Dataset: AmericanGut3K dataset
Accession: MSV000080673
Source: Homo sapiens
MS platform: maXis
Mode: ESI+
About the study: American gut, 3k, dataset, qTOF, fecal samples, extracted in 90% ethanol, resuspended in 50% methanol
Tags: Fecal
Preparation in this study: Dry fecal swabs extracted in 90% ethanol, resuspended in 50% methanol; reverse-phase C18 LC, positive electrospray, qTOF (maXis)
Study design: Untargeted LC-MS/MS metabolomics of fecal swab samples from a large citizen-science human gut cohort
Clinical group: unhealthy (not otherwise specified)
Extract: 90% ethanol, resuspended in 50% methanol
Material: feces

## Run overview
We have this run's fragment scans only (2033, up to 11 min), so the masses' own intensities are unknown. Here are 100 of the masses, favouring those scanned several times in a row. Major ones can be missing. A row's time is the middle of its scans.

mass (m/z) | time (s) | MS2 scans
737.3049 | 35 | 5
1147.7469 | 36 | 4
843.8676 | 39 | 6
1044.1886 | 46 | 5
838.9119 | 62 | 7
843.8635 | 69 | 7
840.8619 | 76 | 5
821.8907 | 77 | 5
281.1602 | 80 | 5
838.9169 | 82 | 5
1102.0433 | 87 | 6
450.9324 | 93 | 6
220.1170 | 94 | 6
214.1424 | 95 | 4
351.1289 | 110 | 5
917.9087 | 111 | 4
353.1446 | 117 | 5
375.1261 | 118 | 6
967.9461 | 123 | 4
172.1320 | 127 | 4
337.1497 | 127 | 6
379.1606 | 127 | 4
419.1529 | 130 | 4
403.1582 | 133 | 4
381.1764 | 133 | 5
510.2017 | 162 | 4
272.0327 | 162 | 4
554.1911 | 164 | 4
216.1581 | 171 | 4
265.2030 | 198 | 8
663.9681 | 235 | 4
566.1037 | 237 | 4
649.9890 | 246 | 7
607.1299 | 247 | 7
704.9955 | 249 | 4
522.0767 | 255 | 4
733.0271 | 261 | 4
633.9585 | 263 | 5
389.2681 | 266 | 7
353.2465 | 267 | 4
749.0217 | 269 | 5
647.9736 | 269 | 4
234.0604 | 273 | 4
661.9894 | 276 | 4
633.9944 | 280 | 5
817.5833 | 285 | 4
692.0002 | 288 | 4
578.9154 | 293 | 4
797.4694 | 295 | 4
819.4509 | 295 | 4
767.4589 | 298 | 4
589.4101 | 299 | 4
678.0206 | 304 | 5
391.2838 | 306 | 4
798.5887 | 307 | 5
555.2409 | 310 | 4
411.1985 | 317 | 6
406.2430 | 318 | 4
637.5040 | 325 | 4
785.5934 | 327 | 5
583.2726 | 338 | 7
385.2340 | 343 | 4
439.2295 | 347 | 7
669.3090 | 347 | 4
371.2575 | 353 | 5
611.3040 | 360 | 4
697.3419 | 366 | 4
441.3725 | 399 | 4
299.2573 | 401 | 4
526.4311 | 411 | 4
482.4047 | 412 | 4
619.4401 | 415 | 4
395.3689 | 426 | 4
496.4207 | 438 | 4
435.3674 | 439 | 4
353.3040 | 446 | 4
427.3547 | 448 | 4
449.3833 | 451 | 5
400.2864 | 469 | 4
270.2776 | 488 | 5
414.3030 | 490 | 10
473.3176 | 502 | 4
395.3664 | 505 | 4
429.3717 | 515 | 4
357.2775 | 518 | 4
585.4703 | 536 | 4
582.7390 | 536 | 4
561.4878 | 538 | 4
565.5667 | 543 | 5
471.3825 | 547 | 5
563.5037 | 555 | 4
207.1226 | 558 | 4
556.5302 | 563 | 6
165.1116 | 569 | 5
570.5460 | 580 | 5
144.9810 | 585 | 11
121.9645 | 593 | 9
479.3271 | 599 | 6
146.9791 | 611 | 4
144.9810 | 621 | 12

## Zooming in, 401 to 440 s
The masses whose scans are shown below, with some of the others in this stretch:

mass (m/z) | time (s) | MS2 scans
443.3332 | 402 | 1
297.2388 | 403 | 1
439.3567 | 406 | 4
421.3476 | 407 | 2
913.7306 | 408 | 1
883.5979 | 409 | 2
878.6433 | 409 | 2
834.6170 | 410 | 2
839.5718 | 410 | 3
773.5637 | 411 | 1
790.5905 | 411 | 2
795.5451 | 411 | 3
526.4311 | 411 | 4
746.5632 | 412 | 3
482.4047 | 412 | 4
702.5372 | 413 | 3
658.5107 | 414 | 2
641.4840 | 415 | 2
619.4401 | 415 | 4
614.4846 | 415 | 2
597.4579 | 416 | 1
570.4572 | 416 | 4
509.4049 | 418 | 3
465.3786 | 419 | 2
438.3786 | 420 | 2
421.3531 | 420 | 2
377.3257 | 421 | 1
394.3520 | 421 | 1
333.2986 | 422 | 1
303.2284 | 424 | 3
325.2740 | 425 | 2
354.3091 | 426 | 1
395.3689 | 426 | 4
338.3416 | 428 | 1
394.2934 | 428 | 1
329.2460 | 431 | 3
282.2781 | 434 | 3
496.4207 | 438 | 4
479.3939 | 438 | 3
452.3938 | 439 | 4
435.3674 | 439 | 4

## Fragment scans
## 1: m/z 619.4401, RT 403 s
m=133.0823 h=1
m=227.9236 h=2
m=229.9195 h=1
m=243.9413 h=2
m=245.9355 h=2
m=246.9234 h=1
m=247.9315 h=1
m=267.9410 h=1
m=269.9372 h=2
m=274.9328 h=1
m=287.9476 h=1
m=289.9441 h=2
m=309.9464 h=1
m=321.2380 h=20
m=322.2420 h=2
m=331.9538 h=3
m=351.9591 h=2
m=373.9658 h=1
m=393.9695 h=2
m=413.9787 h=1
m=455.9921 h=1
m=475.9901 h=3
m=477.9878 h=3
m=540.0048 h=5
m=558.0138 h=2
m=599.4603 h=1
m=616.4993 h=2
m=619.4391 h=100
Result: Tentative composition C31H64NaO10+. Another ion of the same compound would help confirm this.

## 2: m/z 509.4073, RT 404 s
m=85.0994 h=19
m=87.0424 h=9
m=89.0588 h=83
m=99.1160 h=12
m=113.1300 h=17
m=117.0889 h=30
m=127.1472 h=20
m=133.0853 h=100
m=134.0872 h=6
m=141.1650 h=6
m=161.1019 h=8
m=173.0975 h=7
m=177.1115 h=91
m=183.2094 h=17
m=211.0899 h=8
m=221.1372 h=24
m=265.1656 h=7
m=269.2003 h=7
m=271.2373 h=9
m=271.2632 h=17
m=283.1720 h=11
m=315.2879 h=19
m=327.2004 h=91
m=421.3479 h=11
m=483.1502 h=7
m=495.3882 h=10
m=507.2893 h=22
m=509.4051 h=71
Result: Likely formula C27H56O8 ([M+H]+, ion C27H57O8+).
Chance of each structure for C27H56O8 [M+H]+: CCCCCCCCCCCCCOCCOCCOCCOCCOCCOCCOCCO: 0.27 | CC(C)CCCCCCCCCCOCCOCCOCCOCCOCCOCCOCCO: 0.11 | something else: 0.62
Peak formulas, by exact mass: 509.4051 precursor | 495.3882 C26H55O8+ | 421.3479 C23H49O6+ | 327.2004 C14H31O8+ | 315.2879 C19H39O3+ | 283.1720 C12H27O7+ | 183.2094 C13H27+ | 127.1472 C9H19+ | 117.0889 C6H13O2+ | 99.1160 C7H15+ | 87.0424 C4H7O2+ | 85.0994 C6H13+

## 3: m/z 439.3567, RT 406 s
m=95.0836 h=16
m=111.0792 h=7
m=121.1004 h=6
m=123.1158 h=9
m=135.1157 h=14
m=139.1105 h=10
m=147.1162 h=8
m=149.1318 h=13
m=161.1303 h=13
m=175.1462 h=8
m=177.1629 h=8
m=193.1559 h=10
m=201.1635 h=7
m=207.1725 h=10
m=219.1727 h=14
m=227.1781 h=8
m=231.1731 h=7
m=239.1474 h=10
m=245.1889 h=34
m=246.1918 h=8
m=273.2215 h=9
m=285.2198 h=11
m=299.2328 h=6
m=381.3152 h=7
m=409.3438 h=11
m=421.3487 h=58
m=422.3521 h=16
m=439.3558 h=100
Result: Tentative composition C30H47O2+.
Peak formulas, by exact mass: 439.3558 precursor | 409.3438 C29H45O+ | 381.3152 C27H41O+ | 299.2328 C21H31O+ | 285.2198 C20H29O+ | 245.1889 C17H25O+ | 231.1731 C16H23O+ | 227.1781 C17H23+ | 219.1727 C15H23O+ | 207.1725 C14H23O+ | 201.1635 C15H21+ | 193.1559 C13H21O+ | 177.1629 C13H21+ | 175.1462 C13H19+ | 161.1303 C12H17+ | 149.1318 C11H17+ | 147.1162 C11H15+ | 139.1105 C9H15O+ | 135.1157 C10H15+ | 123.1158 C9H15+ | 121.1004 C9H13+ | 111.0792 C7H11O+ | 95.0836 C7H11+

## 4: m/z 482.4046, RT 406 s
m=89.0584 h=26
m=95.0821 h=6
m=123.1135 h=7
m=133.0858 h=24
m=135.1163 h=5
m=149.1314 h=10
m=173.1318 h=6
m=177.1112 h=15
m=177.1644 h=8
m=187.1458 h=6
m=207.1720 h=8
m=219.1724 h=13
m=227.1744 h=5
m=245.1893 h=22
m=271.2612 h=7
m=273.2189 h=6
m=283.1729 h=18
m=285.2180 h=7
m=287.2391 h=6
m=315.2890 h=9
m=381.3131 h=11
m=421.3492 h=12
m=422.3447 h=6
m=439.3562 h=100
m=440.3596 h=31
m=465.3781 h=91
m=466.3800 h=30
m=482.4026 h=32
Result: Likely formula C25H52O7 ([M+NH4]+, ion C25H56NO7+). Class: Organooxygen compounds. A better scan would help confirm this.
Chance of each structure for C25H52O7 [M+NH4]+: CCCCCCCCCCCCCOCCOCCOCCOCCOCCOCCO: 0.27 | CC(C)CCCCCCCCCCOCCOCCOCCOCCOCCOCCO: 0.12 | something else: 0.61
Peak formulas, by exact mass: 482.4026 precursor | 465.3781 C25H53O7+ | 422.3447 C22H48NO6+ | 421.3492 C23H49O6+ | 283.1729 C12H27O7+ | 245.1893 C17H25O+ | 219.1724 C15H23O+ | 207.1720 C14H23O+ | 187.1458 C14H19+ | 173.1318 C13H17+ | 149.1314 C11H17+ | 135.1163 C10H15+

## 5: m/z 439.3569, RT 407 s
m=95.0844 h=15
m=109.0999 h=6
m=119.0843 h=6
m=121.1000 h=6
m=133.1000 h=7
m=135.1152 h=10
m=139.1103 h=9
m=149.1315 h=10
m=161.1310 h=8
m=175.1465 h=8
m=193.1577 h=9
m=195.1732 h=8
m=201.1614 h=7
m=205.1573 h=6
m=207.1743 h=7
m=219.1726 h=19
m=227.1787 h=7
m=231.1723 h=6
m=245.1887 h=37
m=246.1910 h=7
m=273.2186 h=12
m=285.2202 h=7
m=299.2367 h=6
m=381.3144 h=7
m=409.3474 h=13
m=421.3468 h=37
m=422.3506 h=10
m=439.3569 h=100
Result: Ion formula C30H47O2+; adduct and structure open.
Peak formulas, by exact mass: 439.3569 precursor | 381.3144 C27H41O+ | 299.2367 C21H31O+ | 285.2202 C20H29O+ | 273.2186 C19H29O+ | 245.1887 C17H25O+ | 231.1723 C16H23O+ | 227.1787 C17H23+ | 219.1726 C15H23O+ | 207.1743 C14H23O+ | 205.1573 C14H21O+ | 201.1614 C15H21+ | 195.1732 C13H23O+ | 193.1577 C13H21O+ | 175.1465 C13H19+ | 161.1310 C12H17+ | 149.1315 C11H17+ | 139.1103 C9H15O+ | 135.1152 C10H15+ | 133.1000 C10H13+ | 121.1000 C9H13+ | 119.0843 C9H11+ | 109.0999 C8H13+ | 95.0844 C7H11+

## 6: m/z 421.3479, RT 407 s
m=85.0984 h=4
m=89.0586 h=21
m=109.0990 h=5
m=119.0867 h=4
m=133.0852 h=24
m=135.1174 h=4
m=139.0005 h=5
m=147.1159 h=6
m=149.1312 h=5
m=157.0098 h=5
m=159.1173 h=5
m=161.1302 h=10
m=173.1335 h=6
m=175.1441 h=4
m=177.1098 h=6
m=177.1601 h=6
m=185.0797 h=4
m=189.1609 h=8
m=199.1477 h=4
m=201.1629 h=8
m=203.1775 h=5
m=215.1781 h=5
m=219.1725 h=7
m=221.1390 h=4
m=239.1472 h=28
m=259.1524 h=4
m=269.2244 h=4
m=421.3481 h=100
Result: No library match. No formula scored well. Fragments with one fitting formula: 149.1312 C11H17+, 147.1159 C11H15+, 89.0586 C4H9O2+. Often a marker: 89.0586 (polyethylene glycol unit); isomers are possible.

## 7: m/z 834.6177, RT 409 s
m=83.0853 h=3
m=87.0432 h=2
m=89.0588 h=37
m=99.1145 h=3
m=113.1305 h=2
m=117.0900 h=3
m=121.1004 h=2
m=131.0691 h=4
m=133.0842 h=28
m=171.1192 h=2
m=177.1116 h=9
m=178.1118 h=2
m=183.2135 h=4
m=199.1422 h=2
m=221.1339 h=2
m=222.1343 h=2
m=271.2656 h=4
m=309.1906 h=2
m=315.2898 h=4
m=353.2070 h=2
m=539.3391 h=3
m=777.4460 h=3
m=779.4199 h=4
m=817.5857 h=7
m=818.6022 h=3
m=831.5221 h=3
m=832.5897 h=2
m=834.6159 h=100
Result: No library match. No formula scored well. Losses from the precursor: NH3 to 817.5857. Fragments with one fitting formula: 113.1305 C8H17+, 89.0588 C4H9O2+, 87.0432 C4H7O2+, 83.0853 C6H11+. Often a marker: 89.0588 (polyethylene glycol unit); isomers are possible.

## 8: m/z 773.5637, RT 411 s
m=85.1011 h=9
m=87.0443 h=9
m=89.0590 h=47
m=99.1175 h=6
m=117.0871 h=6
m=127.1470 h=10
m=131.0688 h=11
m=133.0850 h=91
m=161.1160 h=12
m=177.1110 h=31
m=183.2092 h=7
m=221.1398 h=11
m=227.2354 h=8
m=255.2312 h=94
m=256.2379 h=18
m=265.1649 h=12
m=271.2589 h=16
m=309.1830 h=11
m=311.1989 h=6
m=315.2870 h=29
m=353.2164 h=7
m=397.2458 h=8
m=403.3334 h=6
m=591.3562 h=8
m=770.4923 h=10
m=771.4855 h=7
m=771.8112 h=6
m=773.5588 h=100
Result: Likely formula C39H80O14 ([M+H]+, ion C39H81O14+).
Chance of each structure for C39H80O14 [M+H]+: CCCCCCCCCCCCCOCCOCCOCCOCCOCCOCCOCCOCCOCCOCCOCCOCCOCCO: 0.38 | something else: 0.62
Peak formulas, by exact mass: 773.5588 precursor | 591.3562 C26H55O14+ | 403.3334 C30H43+ | 353.2164 C16H33O8+ | 315.2870 C19H39O3+ | 311.1989 C21H27O2+ | 309.1830 C21H25O2+ | 255.2312 C16H31O2+ | 227.2354 C15H31O+ | 183.2092 C13H27+ | 177.1110 C8H17O4+ | 161.1160 C8H17O3+ | 133.0850 C6H13O3+ | 131.0688 C6H11O3+ | 127.1470 C9H19+ | 89.0590 C4H9O2+ | 87.0443 C4H7O2+ | 85.1011 C6H13+

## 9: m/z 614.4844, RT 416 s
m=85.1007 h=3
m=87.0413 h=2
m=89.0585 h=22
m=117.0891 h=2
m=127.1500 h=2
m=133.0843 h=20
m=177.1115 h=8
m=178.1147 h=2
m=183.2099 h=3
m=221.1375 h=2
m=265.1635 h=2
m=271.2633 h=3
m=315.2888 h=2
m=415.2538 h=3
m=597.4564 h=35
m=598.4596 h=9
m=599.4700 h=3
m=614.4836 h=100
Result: [M+NH4]+ of C31H64O10; a weak lead is CCCCCCCCCCCCCOCCOCCOCCOCCOCCOCCOCCOCCOCCO or something close to it.
Chance of each structure for C31H64O10 [M+NH4]+: CCCCCCCCCCCCCOCCOCCOCCOCCOCCOCCOCCOCCOCCO: 0.37 | CC(C)CCCCCCCCCCOCCOCCOCCOCCOCCOCCOCCOCCOCCO: 0.06 | CCCCCCCCCCC(C)COCCOCCOCCOCCOCCOCCOCCOCCOCCO: 0.04 | something else: 0.53
Peak formulas, by exact mass: 614.4836 precursor | 597.4564 C31H65O10+ | 315.2888 C19H39O3+ | 265.1635 C12H25O6+ | 221.1375 C10H21O5+ | 183.2099 C13H27+ | 177.1115 C8H17O4+ | 133.0843 C6H13O3+ | 117.0891 C6H13O2+ | 89.0585 C4H9O2+ | 85.1007 C6H13+

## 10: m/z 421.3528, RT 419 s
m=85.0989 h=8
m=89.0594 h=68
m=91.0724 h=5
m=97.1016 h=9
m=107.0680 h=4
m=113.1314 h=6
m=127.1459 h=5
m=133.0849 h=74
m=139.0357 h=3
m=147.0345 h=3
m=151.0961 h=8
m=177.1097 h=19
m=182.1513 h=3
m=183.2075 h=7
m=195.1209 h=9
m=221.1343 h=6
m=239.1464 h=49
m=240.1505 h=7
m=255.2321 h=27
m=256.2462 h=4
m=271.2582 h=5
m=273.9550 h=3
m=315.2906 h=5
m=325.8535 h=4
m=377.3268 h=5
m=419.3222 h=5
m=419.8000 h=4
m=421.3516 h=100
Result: Likely formula C23H48O6 ([M+H]+, ion C23H49O6+).
Chance of each structure for C23H48O6 [M+H]+: 2-[2-[2-[2-(2-tridecoxyethoxy)ethoxy]ethoxy]ethoxy]ethanol, CCCCCCCCCCCCCOCCOCCOCCOCCOCCO: 0.46 | CC(C)CC(C)CC(C)CC(C)COCCOCCOCCOCCOCCO: 0.04 | CC(C)CC(C)CCCC(C)CCOCCOCCOCCOCCOCCO: 0.03 | something else: 0.47
Peak formulas, by exact mass: 421.3516 precursor | 239.1464 C10H23O6+ | 195.1209 C8H19O5+ | 151.0961 C6H15O4+ | 127.1459 C9H19+ | 113.1314 C8H17+ | 97.1016 C7H13+

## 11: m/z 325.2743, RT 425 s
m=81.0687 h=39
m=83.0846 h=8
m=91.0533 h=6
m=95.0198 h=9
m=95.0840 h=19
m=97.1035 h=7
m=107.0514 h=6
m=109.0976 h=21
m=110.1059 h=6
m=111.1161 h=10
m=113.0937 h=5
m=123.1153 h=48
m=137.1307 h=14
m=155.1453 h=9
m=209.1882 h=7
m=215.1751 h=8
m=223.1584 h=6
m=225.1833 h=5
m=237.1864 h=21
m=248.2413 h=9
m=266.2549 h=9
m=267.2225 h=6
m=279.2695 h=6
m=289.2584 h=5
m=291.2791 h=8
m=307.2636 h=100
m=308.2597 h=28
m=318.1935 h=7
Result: Ion formula C20H37O3+; adduct and structure open.

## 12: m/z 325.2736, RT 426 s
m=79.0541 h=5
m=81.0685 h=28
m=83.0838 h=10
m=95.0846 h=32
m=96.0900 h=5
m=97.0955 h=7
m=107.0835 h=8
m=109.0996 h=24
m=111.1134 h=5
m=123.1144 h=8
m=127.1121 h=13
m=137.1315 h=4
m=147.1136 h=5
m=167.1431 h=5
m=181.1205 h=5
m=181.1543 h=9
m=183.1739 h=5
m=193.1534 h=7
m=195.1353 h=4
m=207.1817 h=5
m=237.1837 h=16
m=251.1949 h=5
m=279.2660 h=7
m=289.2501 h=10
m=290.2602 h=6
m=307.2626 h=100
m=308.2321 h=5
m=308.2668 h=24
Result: Level 3: related to FA 18:2;O, with +C2H4 (+28.0313 Da). Formula C20H36O3, [M+H]+. The formula is firmer than the structure.
Peak formulas, by exact mass: 307.2626 C20H35O2+ | 289.2501 C20H33O+ | 279.2660 C19H35O+ | 237.1837 C15H25O2+ | 195.1353 C12H19O2+ | 137.1315 C10H17+ | 109.0996 C8H13+ | 107.0835 C8H11+ | 95.0846 C7H11+ | 83.0838 C6H11+ | 81.0685 C6H9+ | 79.0541 C6H7+

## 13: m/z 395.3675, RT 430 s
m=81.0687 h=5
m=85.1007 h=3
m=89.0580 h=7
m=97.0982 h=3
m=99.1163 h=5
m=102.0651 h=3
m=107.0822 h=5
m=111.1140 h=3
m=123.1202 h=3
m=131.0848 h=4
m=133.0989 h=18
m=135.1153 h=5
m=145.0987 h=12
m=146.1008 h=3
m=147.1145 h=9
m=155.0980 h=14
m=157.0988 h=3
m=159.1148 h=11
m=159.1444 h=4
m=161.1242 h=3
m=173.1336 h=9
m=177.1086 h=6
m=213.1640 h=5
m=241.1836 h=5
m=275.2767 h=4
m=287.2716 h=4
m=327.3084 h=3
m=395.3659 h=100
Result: Tentative composition C29H47+.

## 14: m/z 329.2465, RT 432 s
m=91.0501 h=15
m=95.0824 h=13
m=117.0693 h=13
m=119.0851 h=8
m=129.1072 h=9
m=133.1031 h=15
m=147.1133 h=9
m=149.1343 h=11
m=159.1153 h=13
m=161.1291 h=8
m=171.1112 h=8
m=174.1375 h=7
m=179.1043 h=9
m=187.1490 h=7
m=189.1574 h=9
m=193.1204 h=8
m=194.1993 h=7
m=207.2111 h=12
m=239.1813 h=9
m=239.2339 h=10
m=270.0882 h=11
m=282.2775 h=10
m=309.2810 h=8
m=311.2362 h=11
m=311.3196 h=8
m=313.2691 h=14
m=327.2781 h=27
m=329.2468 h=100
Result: Tentative composition C22H33O2+.

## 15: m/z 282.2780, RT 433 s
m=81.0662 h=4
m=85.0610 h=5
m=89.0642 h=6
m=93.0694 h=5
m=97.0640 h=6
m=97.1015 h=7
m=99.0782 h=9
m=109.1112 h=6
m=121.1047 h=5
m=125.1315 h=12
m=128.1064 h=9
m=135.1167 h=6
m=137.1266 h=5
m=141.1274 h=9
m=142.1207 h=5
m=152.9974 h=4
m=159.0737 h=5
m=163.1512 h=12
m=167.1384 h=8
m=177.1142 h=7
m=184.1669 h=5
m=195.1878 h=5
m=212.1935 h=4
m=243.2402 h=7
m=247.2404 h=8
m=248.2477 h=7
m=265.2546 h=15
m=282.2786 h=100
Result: Ion formula C18H36NO+; adduct and structure open.

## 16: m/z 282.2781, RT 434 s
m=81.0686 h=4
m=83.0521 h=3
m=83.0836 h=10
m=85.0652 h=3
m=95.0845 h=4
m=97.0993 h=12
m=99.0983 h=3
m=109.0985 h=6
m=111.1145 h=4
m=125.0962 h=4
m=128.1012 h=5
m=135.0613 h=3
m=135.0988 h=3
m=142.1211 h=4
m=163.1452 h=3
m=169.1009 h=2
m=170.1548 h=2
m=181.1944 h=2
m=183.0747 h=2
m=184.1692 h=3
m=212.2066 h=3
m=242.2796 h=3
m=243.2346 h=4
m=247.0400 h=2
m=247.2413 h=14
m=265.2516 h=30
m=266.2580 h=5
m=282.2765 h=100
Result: Ion formula C18H36NO+; adduct and structure open.
Peak formulas, by exact mass: 282.2765 precursor | 265.2516 C18H33O+ | 247.2413 C18H31+ | 184.1692 C11H22NO+ | 181.1944 C13H25+ | 142.1211 C8H16NO+ | 125.0962 C8H13O+ | 97.0993 C7H13+ | 95.0845 C7H11+ | 85.0652 C5H9O+ | 81.0686 C6H9+

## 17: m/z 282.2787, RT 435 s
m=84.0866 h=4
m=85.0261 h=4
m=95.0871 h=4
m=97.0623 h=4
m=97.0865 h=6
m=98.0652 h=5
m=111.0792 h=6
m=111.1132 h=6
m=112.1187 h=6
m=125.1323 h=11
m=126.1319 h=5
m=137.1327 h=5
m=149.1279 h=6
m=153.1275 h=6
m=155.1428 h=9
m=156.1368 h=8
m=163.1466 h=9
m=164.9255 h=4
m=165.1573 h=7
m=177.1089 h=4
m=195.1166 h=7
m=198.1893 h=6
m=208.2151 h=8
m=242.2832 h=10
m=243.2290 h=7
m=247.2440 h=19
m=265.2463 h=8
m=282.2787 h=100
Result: Ion formula C18H36NO+; adduct and structure open.

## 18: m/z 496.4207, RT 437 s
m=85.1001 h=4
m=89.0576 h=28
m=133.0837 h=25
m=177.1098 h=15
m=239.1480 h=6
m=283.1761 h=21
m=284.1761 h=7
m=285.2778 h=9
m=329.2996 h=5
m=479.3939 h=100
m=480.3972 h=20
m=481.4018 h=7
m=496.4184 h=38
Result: Tentative composition C26H58NO7+. A better scan would help confirm this.
Chance of each structure for C26H54O7 [M+NH4]+: 3,6,9,12,15,18-Hexaoxadotriacontan-1-ol, CCCCCCCCCCCCCCOCCOCCOCCOCCOCCOCCO: 0.29 | something else: 0.71
Peak formulas, by exact mass: 496.4184 precursor | 479.3939 C26H55O7+ | 239.1480 C10H23O6+ | 85.1001 C6H13+

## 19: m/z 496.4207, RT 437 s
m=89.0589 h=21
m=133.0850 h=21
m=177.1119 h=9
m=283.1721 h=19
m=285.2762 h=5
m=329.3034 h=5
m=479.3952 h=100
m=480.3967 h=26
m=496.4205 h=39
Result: Tentative composition C26H58NO7+. A better scan would help confirm this.

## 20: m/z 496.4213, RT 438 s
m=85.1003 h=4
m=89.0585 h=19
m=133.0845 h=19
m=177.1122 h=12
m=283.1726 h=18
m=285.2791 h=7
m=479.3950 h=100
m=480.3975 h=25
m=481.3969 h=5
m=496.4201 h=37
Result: Tentative composition C26H58NO7+. A better scan would help confirm this.

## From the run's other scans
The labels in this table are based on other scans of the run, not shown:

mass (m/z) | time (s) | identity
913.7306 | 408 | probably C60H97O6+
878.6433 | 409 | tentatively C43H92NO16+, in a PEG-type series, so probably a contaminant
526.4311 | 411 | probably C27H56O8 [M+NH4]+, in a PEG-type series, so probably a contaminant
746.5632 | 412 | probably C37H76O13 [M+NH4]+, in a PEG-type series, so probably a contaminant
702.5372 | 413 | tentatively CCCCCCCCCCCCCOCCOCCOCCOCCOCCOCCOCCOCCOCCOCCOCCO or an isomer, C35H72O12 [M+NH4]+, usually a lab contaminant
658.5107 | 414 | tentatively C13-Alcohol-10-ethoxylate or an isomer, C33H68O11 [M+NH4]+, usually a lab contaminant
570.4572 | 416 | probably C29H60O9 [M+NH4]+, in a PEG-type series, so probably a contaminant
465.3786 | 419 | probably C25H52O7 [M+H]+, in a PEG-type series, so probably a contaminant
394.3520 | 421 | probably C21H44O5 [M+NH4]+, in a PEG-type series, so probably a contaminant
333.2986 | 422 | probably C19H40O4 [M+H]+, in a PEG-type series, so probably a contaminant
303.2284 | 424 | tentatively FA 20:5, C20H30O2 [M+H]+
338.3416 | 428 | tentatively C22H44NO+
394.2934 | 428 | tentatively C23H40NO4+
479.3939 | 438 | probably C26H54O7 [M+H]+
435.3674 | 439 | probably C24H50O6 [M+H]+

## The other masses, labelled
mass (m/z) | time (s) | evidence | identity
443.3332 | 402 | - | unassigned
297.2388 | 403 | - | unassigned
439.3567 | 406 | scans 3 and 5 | tentatively C30H47O2+
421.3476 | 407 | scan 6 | unassigned
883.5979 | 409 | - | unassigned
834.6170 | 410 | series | probably an ethoxylated polymer, in a series with steps of C2H4O
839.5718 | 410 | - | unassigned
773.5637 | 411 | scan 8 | probably C39H80O14 [M+H]+
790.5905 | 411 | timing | probably [M+NH4]+ of the molecule that gives 773.5637 (C39H80O14)
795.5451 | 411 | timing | probably [M+Na]+ of the molecule that gives 773.5637 (C39H80O14)
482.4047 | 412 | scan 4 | probably C25H52O7 [M+NH4]+, in a PEG-type series, so probably a contaminant
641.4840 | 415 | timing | probably [M+H]+ of the molecule that gives 658.5107 (tentatively C13-Alcohol-10-ethoxylate or an isomer), usually a lab contaminant
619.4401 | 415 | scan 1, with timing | probably [M+Na]+ of the molecule that gives 614.4846 (tentatively CCCCCCCCCCCCCOCCOCCOCCOCCOCCOCCOCCOCCOCCO or an isomer), usually a lab contaminant
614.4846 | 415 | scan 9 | tentatively CCCCCCCCCCCCCOCCOCCOCCOCCOCCOCCOCCOCCOCCO or an isomer, C31H64O10 [M+NH4]+, usually a lab contaminant
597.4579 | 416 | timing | probably [M+H]+ of the molecule that gives 614.4846 (tentatively CCCCCCCCCCCCCOCCOCCOCCOCCOCCOCCOCCOCCOCCO or an isomer), usually a lab contaminant
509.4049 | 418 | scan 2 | probably C27H56O8 [M+H]+, in a PEG-type series, so probably a contaminant
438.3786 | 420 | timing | probably [M+NH4]+ of the molecule that gives 421.3531 (C23H48O6), in a PEG-type series, so probably a contaminant
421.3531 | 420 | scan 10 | probably C23H48O6 [M+H]+, in a PEG-type series, so probably a contaminant
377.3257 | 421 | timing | probably [M+H]+ of the molecule that gives 394.3520 (C21H44O5), in a PEG-type series, so probably a contaminant
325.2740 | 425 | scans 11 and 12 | probably C20H36O3 [M+H]+
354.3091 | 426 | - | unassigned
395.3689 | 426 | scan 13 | tentatively C29H47+
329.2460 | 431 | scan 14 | tentatively C22H33O2+
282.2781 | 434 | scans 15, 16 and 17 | probably C18H36NO+
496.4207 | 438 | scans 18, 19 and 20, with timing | probably [M+NH4]+ of the molecule that gives 479.3939 (C26H54O7)
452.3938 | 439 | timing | probably [M+NH4]+ of the molecule that gives 435.3674 (C24H50O6)

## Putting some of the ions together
- At 411 s, 3 masses probably come from one molecule, C39H80O14: 773.5637 [M+H]+, 795.5451 [M+Na]+ and 790.5905 [M+NH4]+.
- At 414 s, 2 masses probably come from one molecule, tentatively C13-Alcohol-10-ethoxylate or an isomer (C33H68O11), usually a lab contaminant: 658.5107 [M+NH4]+ and 641.4840 [M+H]+.
- At 415 s, 3 masses probably come from one molecule, tentatively CCCCCCCCCCCCCOCCOCCOCCOCCOCCOCCOCCOCCOCCO or an isomer (C31H64O10), usually a lab contaminant: 614.4846 [M+NH4]+, 597.4579 [M+H]+ and 619.4401 [M+Na]+.
- At 420 s, 2 masses probably come from one molecule, C23H48O6, in a PEG-type series, so probably a contaminant: 421.3531 [M+H]+ and 438.3786 [M+NH4]+.
- At 421 s, 2 masses probably come from one molecule, C21H44O5, in a PEG-type series, so probably a contaminant: 394.3520 [M+NH4]+ and 377.3257 [M+H]+.
- At 438 s, 2 masses probably come from one molecule, C26H54O7: 479.3939 [M+H]+ and 496.4207 [M+NH4]+.
- At 439 s, 2 masses probably come from one molecule, C24H50O6: 435.3674 [M+H]+ and 452.3938 [M+NH4]+.